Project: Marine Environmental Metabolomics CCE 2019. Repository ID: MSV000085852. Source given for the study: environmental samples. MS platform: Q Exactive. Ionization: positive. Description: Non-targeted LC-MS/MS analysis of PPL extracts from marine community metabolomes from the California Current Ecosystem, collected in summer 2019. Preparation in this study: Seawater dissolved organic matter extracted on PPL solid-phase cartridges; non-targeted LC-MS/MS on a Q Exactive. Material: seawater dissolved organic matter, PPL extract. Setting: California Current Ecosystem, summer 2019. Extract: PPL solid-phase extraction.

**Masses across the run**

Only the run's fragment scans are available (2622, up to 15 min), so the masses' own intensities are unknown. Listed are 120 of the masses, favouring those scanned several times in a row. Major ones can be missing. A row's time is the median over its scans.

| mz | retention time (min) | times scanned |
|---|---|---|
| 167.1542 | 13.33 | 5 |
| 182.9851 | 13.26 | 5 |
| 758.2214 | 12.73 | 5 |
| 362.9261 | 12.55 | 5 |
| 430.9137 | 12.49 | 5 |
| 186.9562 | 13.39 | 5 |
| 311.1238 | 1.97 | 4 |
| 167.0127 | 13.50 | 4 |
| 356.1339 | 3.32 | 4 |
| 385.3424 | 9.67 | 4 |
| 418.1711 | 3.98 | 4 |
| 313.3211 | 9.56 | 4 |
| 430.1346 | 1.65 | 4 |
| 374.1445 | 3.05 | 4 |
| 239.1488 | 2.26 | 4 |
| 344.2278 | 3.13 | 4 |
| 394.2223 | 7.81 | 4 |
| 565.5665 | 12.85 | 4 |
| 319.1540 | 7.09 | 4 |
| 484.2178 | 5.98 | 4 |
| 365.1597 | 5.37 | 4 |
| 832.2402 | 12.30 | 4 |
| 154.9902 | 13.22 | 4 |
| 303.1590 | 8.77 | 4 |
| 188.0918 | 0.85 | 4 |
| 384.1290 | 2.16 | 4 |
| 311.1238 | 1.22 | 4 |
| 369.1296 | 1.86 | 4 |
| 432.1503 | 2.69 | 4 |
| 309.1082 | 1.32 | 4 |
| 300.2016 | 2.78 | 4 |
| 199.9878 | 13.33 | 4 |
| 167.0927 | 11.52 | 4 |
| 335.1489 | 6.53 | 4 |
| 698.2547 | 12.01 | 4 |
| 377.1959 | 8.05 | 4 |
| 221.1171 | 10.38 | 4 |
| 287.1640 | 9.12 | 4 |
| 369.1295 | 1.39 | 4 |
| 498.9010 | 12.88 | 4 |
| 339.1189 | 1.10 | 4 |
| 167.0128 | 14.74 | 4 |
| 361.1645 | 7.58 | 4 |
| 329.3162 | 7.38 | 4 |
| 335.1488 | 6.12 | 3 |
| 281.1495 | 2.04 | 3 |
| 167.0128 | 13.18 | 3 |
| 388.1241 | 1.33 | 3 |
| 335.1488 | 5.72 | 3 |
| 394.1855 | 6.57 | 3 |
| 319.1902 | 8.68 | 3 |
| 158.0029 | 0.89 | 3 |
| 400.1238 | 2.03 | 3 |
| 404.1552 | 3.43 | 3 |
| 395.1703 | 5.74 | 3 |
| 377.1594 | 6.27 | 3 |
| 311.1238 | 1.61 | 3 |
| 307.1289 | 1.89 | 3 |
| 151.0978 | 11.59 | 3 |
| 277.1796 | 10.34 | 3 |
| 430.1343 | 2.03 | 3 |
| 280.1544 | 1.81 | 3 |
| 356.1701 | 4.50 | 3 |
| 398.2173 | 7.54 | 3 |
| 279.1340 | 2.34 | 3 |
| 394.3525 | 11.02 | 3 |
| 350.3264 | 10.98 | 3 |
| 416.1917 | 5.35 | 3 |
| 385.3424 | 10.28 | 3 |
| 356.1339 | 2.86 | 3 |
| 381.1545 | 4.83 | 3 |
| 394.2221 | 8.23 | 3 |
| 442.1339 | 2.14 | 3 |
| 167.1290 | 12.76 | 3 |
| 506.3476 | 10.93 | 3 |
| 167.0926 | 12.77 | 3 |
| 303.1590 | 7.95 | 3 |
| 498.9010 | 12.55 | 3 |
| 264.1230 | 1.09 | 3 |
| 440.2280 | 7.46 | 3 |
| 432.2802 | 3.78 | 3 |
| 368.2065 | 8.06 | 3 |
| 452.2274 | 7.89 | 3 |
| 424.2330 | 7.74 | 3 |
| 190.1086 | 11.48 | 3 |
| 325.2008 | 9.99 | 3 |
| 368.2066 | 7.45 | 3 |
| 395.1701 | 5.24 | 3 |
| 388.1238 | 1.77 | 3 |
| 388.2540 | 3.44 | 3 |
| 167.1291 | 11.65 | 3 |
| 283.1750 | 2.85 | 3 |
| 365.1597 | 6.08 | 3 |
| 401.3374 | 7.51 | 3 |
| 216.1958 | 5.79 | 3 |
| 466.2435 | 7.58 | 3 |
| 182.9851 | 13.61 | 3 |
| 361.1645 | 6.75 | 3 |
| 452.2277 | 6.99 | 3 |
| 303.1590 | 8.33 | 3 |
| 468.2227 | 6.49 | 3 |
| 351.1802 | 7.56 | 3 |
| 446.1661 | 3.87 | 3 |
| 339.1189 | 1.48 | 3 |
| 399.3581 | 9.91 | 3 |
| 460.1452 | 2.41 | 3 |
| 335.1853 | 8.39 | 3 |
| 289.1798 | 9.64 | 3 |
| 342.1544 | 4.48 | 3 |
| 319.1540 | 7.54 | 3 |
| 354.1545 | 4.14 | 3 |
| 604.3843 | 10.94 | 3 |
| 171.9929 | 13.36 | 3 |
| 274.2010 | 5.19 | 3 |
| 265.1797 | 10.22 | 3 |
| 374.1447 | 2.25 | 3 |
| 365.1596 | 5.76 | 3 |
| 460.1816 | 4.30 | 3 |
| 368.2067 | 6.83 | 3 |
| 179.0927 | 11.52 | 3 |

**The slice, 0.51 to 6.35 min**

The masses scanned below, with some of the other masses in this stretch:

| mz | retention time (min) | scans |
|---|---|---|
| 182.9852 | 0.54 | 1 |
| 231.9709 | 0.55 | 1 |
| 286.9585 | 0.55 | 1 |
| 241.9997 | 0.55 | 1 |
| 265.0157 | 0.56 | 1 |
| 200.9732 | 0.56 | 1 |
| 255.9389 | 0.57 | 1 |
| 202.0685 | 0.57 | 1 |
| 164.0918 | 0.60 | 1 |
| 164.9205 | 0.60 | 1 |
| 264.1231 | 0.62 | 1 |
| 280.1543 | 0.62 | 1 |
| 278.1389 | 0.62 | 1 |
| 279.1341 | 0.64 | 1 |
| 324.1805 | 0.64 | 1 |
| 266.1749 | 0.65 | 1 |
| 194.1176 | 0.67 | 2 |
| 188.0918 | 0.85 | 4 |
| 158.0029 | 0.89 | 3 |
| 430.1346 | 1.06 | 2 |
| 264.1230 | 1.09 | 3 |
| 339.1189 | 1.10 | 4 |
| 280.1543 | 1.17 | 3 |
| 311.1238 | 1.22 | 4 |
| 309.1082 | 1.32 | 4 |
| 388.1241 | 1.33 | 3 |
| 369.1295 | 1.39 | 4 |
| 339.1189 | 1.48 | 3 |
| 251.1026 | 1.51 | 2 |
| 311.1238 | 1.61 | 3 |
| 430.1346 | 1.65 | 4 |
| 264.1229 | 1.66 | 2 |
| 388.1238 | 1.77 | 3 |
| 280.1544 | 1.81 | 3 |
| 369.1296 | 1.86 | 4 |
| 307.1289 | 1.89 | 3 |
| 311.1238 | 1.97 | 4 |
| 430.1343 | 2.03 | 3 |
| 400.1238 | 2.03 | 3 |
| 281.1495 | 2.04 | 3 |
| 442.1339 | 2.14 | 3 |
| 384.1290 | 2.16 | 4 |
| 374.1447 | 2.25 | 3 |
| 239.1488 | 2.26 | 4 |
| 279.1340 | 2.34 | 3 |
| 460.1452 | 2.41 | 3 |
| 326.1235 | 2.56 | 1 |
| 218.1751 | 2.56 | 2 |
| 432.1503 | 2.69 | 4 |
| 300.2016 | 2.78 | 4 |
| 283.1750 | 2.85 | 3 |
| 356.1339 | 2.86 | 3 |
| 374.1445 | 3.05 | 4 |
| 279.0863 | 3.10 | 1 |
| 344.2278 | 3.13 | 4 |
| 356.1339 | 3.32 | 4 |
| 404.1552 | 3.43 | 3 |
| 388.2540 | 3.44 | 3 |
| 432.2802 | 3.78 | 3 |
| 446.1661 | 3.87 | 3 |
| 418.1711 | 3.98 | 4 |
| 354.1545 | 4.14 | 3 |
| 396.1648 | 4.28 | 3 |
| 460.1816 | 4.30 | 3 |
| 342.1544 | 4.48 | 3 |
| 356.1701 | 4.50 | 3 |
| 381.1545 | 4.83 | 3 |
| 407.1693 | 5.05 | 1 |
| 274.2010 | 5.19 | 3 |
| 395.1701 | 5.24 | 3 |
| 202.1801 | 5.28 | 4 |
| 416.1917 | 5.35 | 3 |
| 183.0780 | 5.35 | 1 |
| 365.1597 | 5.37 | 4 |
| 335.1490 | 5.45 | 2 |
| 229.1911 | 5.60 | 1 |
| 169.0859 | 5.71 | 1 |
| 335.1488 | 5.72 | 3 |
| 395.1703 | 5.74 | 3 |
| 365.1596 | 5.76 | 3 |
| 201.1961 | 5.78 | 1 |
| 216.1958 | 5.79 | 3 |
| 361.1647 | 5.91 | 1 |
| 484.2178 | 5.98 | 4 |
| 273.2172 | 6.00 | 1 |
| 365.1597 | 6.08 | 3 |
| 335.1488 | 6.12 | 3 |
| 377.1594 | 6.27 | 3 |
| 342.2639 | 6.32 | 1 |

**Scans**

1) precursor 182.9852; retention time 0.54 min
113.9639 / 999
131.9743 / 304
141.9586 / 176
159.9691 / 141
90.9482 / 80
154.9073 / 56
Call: Reads as inorganic or metal-containing ion. (p = 0.80)

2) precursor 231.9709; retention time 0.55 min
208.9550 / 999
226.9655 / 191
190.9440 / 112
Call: Reads as inorganic or metal-containing ion. (p = 0.80)

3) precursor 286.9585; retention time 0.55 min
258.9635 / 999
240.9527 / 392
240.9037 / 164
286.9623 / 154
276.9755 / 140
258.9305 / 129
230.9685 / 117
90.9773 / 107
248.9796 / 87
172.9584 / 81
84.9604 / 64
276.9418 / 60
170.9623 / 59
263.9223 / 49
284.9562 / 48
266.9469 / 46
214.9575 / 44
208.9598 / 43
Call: Reads as inorganic or metal-containing ion. (p = 0.80)

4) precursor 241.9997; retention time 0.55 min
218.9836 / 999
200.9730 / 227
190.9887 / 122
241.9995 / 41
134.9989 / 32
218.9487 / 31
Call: Reads as inorganic or metal-containing ion. (p = 0.80)

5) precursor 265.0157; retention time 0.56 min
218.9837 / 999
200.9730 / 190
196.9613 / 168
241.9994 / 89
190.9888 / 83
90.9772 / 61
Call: Reads as metal adduct ion. (p = 0.66)

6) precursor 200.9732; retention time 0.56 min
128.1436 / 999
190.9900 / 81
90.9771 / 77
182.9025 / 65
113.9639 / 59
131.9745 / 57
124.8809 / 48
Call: Likely calcium adduct ion: CaC8H3NO3+. This scan alone may not settle the call. (p = 0.91)

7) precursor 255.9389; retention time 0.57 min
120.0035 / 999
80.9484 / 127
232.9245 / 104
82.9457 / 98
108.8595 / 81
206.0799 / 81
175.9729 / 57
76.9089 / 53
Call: Reads as inorganic or metal-containing ion. This scan alone may not settle the call. (p = 0.78)

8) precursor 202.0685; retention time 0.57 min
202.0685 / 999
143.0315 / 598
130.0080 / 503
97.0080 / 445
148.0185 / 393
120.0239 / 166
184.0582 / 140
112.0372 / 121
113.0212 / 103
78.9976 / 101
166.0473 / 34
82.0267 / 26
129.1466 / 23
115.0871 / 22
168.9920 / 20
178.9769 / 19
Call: [M+Na]+ of C6H13NO5; best candidate, uncertain: Glucosamine, NC1C(O)OC(CO)C(O)C1O.

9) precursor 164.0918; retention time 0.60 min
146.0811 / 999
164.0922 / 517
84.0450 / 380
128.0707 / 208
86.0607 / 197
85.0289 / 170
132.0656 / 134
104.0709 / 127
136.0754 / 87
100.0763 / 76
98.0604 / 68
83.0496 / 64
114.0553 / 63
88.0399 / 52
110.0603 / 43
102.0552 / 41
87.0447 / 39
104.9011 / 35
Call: Likely formula C6H13NO4 ([M+H]+, ion C6H14NO4+). (p = 0.88).
Annotated peaks:
  m/z 83.0496 C5H7O+
  m/z 84.0450 C4H6NO+
  m/z 85.0289 C4H5O2+
  m/z 86.0607 C4H8NO+ (C2H6O3 lost)
  m/z 88.0399 C3H6NO2+ (C3H8O2 lost)
  m/z 98.0604 C5H8NO+
  m/z 100.0763 C5H10NO+ (CH2O2 + H2O lost)
  m/z 102.0552 C4H8NO2+ (C2H6O2 lost)
  m/z 104.0709 C4H10NO2+ (C2H4O2 lost)
  m/z 110.0603 C6H8NO+ (3 H2O lost)
  m/z 114.0553 C5H8NO2+
  m/z 128.0707 C6H10NO2+ (2 H2O lost)
  m/z 132.0656 C5H10NO3+ (CH4O lost)
  m/z 146.0811 C6H12NO3+ (H2O lost)
  m/z 164.0922 precursor

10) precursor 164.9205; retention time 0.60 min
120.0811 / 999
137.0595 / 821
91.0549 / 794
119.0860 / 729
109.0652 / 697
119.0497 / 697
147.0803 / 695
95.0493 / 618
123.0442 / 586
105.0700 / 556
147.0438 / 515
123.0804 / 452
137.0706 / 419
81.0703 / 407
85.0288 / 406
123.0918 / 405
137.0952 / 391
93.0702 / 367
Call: Not annotated.

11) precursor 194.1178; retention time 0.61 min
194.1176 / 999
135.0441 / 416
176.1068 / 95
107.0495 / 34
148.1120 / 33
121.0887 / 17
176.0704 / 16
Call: Likely formula C11H15NO2 ([M+H]+, ion C11H16NO2+). (p = 0.86).
Possible structures for C11H15NO2 [M+H]+ (probability):
  7% 2-phenyl-2-(propylamino)acetic acid, CCCNC(C(=O)O)c1ccccc1
  7% 2-phenyl-2-(trimethylazaniumyl)acetate, C[N+](C)(C)C(C(=O)[O-])c1ccccc1
  86% none of these
Annotated peaks:
  m/z 107.0495 C7H7O+ (C4H9NO lost)
  m/z 135.0441 C8H7O2+ (C3H9N lost)
  m/z 148.1120 C10H14N+ (CH2O2 lost)
  m/z 176.1068 C11H14NO+ (H2O lost)
  m/z 194.1176 precursor

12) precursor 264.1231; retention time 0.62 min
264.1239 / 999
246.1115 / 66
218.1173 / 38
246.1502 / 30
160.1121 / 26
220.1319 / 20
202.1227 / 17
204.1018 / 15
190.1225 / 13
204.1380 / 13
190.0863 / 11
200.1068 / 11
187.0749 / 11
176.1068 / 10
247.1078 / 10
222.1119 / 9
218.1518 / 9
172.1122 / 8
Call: Ion formula C14H18NO4+; adduct and structure open. (p = 1.00).
Annotated peaks:
  m/z 160.1121 C11H14N+
  m/z 172.1122 C12H14N+ (C2H4O4 lost)
  m/z 176.1068 C11H14NO+ (C3H4O3 lost)
  m/z 190.0863 C11H12NO2+ (C3H6O2 lost)
  m/z 190.1225 C12H16NO+ (C2H2O3 lost)
  m/z 200.1068 C13H14NO+ (CH2O2 + H2O lost)
  m/z 202.1227 C13H16NO+ (CH2O3 lost)
  m/z 204.1018 C12H14NO2+ (C2H4O2 lost)
  m/z 218.1173 C13H16NO2+ (CH2O2 lost)
  m/z 264.1239 precursor

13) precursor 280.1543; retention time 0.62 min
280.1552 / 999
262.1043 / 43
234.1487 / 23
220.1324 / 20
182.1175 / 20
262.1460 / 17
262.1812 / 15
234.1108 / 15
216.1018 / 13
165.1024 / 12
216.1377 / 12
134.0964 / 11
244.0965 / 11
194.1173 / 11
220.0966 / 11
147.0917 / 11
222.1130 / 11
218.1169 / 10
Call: Tentative composition C15H22NO4+.

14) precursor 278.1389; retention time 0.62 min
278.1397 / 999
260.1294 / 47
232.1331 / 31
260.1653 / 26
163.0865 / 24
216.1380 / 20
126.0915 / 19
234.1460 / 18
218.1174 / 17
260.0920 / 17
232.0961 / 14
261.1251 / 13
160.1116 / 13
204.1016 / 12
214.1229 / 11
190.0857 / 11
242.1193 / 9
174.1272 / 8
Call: Likely formula C15H19NO4 ([M+H]+, ion C15H20NO4+). (p = 0.83).
Annotated peaks:
  m/z 126.0915 C7H12NO+
  m/z 160.1116 C11H14N+
  m/z 204.1016 C12H14NO2+ (C3H6O2 lost)
  m/z 214.1229 C14H16NO+ (CH2O2 + H2O lost)
  m/z 218.1174 C13H16NO2+ (C2H4O2 lost)
  m/z 232.1331 C14H18NO2+ (CH2O2 lost)
  m/z 242.1193 C15H16NO2+ (2 H2O lost)
  m/z 260.1294 C15H18NO3+ (H2O lost)
  m/z 278.1397 precursor

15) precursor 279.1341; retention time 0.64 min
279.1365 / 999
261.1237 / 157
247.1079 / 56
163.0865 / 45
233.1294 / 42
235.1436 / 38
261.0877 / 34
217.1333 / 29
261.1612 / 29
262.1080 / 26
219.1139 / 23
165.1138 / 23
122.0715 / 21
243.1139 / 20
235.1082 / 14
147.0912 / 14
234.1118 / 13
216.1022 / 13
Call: Formula candidates: C14H19N2O4+ 0.91. Top candidate: [M+H]+ of C14H18N2O4. Under C14H19N2O4+: assigned product ions: 262.1080 C14H16NO4+, 261.1237 C14H17N2O3+, 247.1079 C13H15N2O3+, 243.1139 C14H15N2O2+, 235.1082 C12H15N2O3+, 233.1294 C13H17N2O2+, 219.1139 C12H15N2O2+, 217.1333 C13H17N2O+, 216.1022 C13H14NO2+, 163.0865 C9H11N2O+, 147.0912 C9H11N2+. Losses from the precursor: NH3 to 262.1080, H2O to 261.1237, CH4O to 247.1079, CH2O2 to 233.1294.

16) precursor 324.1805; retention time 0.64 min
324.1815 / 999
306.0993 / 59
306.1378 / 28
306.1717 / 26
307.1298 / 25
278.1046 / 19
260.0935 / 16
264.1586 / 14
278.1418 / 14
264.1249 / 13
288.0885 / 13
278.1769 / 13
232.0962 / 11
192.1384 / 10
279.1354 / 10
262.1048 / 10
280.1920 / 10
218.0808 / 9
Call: Ion formula C17H26NO5+; adduct and structure open. This ion alone may not settle the call.

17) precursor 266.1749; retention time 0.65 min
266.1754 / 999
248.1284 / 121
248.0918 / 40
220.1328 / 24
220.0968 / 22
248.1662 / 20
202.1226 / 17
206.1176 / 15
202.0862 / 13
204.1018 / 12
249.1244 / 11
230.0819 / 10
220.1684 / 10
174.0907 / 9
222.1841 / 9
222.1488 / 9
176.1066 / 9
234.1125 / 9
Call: Tentative composition C15H24NO3+. This scan alone may not settle the call.

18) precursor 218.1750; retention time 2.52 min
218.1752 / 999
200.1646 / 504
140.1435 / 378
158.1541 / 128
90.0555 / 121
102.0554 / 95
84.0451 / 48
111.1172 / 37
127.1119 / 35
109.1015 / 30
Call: Likely formula C11H23NO3 ([M+H]+, ion C11H24NO3+). (p = 0.98).
Annotated peaks:
  m/z 84.0451 C4H6NO+
  m/z 90.0555 C3H8NO2+
  m/z 102.0554 C4H8NO2+
  m/z 109.1015 C8H13+
  m/z 111.1172 C8H15+
  m/z 127.1119 C8H15O+ (C3H9NO2 lost)
  m/z 140.1435 C9H18N+ (C2H6O3 lost)
  m/z 158.1541 C9H20NO+ (C2H4O2 lost)
  m/z 200.1646 C11H22NO2+ (H2O lost)
  m/z 218.1752 precursor

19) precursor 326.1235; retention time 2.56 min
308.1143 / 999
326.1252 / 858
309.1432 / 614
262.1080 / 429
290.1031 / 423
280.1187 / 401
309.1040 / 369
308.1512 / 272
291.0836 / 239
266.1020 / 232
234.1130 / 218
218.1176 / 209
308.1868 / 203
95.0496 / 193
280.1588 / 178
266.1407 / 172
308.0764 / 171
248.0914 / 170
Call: Likely formula C15H19NO7 ([M+H]+, ion C15H20NO7+). (p = 0.90).
Annotated peaks:
  m/z 95.0496 C6H7O+
  m/z 218.1176 C13H16NO2+
  m/z 234.1130 C13H16NO3+ (C2H4O4 lost)
  m/z 262.1080 C14H16NO4+ (CH2O2 + H2O lost)
  m/z 280.1187 C14H18NO5+ (CH2O2 lost)
  m/z 290.1031 C15H16NO5+ (2 H2O lost)
  m/z 308.1143 C15H18NO6+ (H2O lost)
  m/z 326.1252 precursor

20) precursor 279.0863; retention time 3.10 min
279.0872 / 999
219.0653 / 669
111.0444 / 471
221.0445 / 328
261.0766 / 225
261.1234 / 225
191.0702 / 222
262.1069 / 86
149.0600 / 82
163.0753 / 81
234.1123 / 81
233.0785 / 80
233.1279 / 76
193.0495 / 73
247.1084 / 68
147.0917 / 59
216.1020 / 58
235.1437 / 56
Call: Ion formula C14H15O6+; adduct and structure open. (p = 1.00).
Annotated peaks:
  m/z 111.0444 C6H7O2+
  m/z 149.0600 C9H9O2+
  m/z 163.0753 C10H11O2+
  m/z 191.0702 C11H11O3+ (C3H4O3 lost)
  m/z 193.0495 C10H9O4+ (C4H6O2 lost)
  m/z 219.0653 C12H11O4+ (C2H4O2 lost)
  m/z 221.0445 C11H9O5+ (C3H6O lost)
  m/z 261.0766 C14H13O5+ (H2O lost)
  m/z 279.0872 precursor

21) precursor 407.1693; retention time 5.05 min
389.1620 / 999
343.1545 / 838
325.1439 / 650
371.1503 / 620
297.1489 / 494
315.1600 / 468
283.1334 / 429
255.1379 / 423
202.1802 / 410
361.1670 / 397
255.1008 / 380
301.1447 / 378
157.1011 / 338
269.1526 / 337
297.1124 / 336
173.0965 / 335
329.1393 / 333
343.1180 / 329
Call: Losses from the precursor: 2 H2O to 371.1503, CH2O2 + H2O to 343.1545.

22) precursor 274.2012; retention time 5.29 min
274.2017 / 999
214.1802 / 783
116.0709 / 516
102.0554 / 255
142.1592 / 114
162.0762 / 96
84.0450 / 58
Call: Likely formula C14H27NO4 ([M+H]+, ion C14H28NO4+). (p = 0.98).
Possible structures for C14H27NO4 [M+H]+ (probability):
  36% 3-[2-carboxyethyl(octyl)amino]propanoic acid, CCCCCCCCN(CCC(=O)O)CCC(=O)O
  18% 3-[2-carboxyethyl(2-ethylhexyl)amino]propanoic acid, CCCCC(CC)CN(CCC(=O)O)CCC(=O)O
  46% none of these
Annotated peaks:
  m/z 84.0450 C4H6NO+
  m/z 102.0554 C4H8NO2+
  m/z 116.0709 C5H10NO2+
  m/z 142.1592 C9H20N+
  m/z 162.0762 C6H12NO4+
  m/z 214.1802 C12H24NO2+ (C2H4O2 lost)
  m/z 274.2017 precursor

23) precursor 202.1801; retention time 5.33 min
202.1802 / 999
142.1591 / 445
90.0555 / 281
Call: Likely formula C11H23NO2 ([M+H]+, ion C11H24NO2+). (p = 0.93).
Annotated peaks:
  m/z 90.0555 C3H8NO2+
  m/z 142.1591 C9H20N+ (C2H4O2 lost)
  m/z 202.1802 precursor

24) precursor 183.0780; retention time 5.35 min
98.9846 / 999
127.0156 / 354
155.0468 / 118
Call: Best structure, with high confidence: Triethyl phosphate, CCOP(=O)(OCC)OCC (C6H15O4P, [M+H]+). (p = 0.98). Likely class: Organic phosphoric acids and derivatives.
Possible structures for C6H15O4P [M+H]+ (probability):
  98% Triethyl phosphate, CCOP(=O)(OCC)OCC
  2% none of these
Annotated peaks:
  m/z 98.9846 H4O4P+ (C6H12 lost)
  m/z 127.0156 C2H8O4P+ (C4H8 lost)
  m/z 155.0468 C4H12O4P+ (C2H4 lost)

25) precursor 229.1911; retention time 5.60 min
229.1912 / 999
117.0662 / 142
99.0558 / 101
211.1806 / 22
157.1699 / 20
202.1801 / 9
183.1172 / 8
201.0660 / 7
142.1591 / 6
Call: Likely formula C12H24N2O2 ([M+H]+, ion C12H25N2O2+). (p = 0.78).
Annotated peaks:
  m/z 99.0558 C4H7N2O+
  m/z 117.0662 C4H9N2O2+
  m/z 142.1591 C9H20N+ (C3H5NO2 lost)
  m/z 157.1699 C9H21N2+ (C3H4O2 lost)
  m/z 202.1801 C11H24NO2+ (HCN lost)
  m/z 211.1806 C12H23N2O+ (H2O lost)
  m/z 229.1912 precursor

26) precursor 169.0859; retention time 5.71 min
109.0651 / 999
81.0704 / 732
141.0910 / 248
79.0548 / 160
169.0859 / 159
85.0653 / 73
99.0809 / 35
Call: Ion formula C9H13O3+; adduct and structure open. (p = 1.00).
Annotated peaks:
  m/z 79.0548 C6H7+ (C3H6O3 lost)
  m/z 81.0704 C6H9+ (C3H4O3 lost)
  m/z 85.0653 C5H9O+ (C4H4O2 lost)
  m/z 109.0651 C7H9O+ (C2H4O2 lost)
  m/z 141.0910 C8H13O2+ (CO lost)
  m/z 169.0859 precursor

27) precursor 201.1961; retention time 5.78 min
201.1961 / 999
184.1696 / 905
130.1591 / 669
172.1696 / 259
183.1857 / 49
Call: Likely formula C11H24N2O ([M+H]+, ion C11H25N2O+). (p = 0.98).
Possible structures for C11H24N2O [M+H]+ (probability):
  46% 3-amino-N-octylpropanamide, CCCCCCCCNC(=O)CCN
  54% none of these
Annotated peaks:
  m/z 130.1591 C8H20N+ (C3H5NO lost)
  m/z 172.1696 C10H22NO+ (CH3N lost)
  m/z 183.1857 C11H23N2+ (H2O lost)
  m/z 184.1696 C11H22NO+ (NH3 lost)
  m/z 201.1961 precursor

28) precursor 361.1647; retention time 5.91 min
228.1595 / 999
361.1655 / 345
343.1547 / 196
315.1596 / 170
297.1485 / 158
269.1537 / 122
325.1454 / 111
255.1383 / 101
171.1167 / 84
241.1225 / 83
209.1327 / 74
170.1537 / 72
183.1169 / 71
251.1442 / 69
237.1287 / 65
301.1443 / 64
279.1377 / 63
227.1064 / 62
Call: Likely formula C20H24O6 ([M+H]+, ion C20H25O6+).

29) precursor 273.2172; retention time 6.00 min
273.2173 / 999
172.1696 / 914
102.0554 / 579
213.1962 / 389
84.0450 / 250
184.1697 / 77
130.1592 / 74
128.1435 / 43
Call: Likely formula C14H28N2O3 ([M+H]+, ion C14H29N2O3+). (p = 0.99). Likely class: Carboxylic acids and derivatives.
Possible structures for C14H28N2O3 [M+H]+ (probability):
  17% CCCCCCCCNC(=O)CCNCCC(=O)O (in silico)
  83% none of these
Annotated peaks:
  m/z 84.0450 C4H6NO+
  m/z 102.0554 C4H8NO2+
  m/z 128.1435 C8H18N+
  m/z 130.1592 C8H20N+
  m/z 172.1696 C10H22NO+
  m/z 184.1697 C11H22NO+ (C3H7NO2 lost)
  m/z 213.1962 C12H25N2O+ (C2H4O2 lost)
  m/z 273.2173 precursor

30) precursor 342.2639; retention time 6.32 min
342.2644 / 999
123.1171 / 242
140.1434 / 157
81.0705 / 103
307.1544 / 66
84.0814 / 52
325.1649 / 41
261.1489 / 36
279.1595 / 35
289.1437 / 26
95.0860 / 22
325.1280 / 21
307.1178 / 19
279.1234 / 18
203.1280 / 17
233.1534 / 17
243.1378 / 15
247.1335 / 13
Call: Ion formula C19H36NO4+; adduct and structure open. (p = 1.00). Likely class: Fatty Acyls.
Annotated peaks:
  m/z 81.0705 C6H9+
  m/z 84.0814 C5H10N+
  m/z 95.0860 C7H11+
  m/z 123.1171 C9H15+
  m/z 140.1434 C9H18N+
  m/z 203.1280 C10H19O4+
  m/z 342.2644 precursor

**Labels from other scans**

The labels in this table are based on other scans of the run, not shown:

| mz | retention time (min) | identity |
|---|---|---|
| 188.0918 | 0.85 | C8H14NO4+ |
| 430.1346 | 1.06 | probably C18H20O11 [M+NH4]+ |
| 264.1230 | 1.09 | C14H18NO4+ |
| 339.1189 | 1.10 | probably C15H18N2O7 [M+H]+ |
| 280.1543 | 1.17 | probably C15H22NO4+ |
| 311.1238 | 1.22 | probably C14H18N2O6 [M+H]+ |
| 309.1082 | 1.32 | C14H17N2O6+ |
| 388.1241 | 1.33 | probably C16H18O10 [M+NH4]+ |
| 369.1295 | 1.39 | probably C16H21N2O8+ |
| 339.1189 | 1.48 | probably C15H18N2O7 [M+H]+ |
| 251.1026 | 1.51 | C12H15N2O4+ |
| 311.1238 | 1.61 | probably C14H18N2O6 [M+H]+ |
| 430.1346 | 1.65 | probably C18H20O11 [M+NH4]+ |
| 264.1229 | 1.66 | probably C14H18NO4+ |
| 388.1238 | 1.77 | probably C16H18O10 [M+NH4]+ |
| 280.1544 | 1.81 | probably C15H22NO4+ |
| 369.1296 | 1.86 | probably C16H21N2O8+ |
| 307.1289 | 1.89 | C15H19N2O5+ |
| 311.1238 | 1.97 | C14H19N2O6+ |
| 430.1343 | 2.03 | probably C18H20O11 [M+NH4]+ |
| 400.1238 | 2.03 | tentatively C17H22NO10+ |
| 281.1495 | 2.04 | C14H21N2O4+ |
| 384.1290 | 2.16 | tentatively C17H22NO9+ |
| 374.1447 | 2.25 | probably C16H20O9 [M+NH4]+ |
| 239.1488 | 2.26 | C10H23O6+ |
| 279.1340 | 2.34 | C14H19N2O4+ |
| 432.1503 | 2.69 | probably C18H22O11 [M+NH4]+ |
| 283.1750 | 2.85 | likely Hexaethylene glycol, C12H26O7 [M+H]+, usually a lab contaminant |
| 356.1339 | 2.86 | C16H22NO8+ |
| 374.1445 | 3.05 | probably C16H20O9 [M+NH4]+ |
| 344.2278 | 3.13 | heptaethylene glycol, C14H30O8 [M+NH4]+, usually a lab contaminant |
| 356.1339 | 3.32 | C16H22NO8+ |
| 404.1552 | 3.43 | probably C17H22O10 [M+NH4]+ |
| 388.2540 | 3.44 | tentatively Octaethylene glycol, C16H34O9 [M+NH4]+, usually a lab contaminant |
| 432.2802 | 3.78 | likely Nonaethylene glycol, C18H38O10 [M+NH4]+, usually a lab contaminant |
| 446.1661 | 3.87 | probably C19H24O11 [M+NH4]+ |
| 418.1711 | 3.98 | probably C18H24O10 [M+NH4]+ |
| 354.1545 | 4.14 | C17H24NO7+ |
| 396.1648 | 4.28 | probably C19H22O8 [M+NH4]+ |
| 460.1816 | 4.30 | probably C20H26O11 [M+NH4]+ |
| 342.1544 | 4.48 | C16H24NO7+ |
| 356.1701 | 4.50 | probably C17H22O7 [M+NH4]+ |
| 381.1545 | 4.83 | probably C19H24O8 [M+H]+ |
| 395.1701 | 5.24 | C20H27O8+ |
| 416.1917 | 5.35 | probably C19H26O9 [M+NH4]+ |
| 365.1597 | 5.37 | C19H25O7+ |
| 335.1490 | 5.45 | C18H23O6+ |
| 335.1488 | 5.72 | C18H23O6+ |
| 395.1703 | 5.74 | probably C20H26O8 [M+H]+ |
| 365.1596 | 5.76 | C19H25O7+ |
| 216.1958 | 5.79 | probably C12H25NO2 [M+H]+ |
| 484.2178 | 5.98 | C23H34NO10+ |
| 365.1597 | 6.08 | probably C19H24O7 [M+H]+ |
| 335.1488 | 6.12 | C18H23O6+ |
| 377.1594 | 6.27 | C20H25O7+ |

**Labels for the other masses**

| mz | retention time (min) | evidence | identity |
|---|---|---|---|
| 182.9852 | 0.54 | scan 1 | probably an inorganic or metal-containing ion |
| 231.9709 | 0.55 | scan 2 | probably an inorganic or metal-containing ion |
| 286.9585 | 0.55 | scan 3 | probably an inorganic or metal-containing ion |
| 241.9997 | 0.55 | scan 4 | probably an inorganic or metal-containing ion |
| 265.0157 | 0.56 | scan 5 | probably a metal adduct ion |
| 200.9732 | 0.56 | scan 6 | probably a calcium adduct ion |
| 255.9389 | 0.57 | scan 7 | probably an inorganic or metal-containing ion |
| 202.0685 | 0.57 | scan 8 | tentatively Glucosamine, C6H13NO5 [M+Na]+ |
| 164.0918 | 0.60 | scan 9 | probably C6H13NO4 [M+H]+ |
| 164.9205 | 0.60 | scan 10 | not assigned |
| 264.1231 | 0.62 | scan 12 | C14H18NO4+ |
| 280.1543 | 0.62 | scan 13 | tentatively C15H22NO4+ |
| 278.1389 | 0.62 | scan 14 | probably C15H19NO4 [M+H]+ |
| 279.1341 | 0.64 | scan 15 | not assigned |
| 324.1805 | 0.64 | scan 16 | probably C17H26NO5+ |
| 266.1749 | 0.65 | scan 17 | tentatively C15H24NO3+ |
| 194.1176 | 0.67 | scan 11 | probably C11H15NO2 [M+H]+ |
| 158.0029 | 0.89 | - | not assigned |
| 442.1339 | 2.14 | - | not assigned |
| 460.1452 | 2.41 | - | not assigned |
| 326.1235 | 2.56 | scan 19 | probably C15H19NO7 [M+H]+ |
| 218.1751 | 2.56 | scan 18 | probably C11H23NO3 [M+H]+ |
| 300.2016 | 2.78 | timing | probably [M+NH4]+ of the molecule that gives 283.1750 (likely Hexaethylene glycol), usually a lab contaminant |
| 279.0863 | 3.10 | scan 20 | C14H15O6+ |
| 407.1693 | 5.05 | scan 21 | not assigned |
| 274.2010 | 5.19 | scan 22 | probably C14H27NO4 [M+H]+ |
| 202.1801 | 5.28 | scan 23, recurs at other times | probably C11H23NO2 [M+H]+ (perhaps background, or a peak's tail) |
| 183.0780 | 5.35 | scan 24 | Triethyl phosphate, C6H15O4P [M+H]+, usually a lab contaminant |
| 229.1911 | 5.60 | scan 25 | probably C12H24N2O2 [M+H]+ |
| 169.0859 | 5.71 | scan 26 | C9H13O3+ |
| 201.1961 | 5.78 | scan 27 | probably C11H24N2O [M+H]+ |
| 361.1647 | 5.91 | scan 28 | probably C20H24O6 [M+H]+ |
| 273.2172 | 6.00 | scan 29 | probably C14H28N2O3 [M+H]+ |
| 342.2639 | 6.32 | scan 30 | C19H36NO4+ |

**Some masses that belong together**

- At 2.85 min, 2 masses probably come from one molecule, likely Hexaethylene glycol (C12H26O7), usually a lab contaminant: 283.1750 [M+H]+ and 300.2016 [M+NH4]+.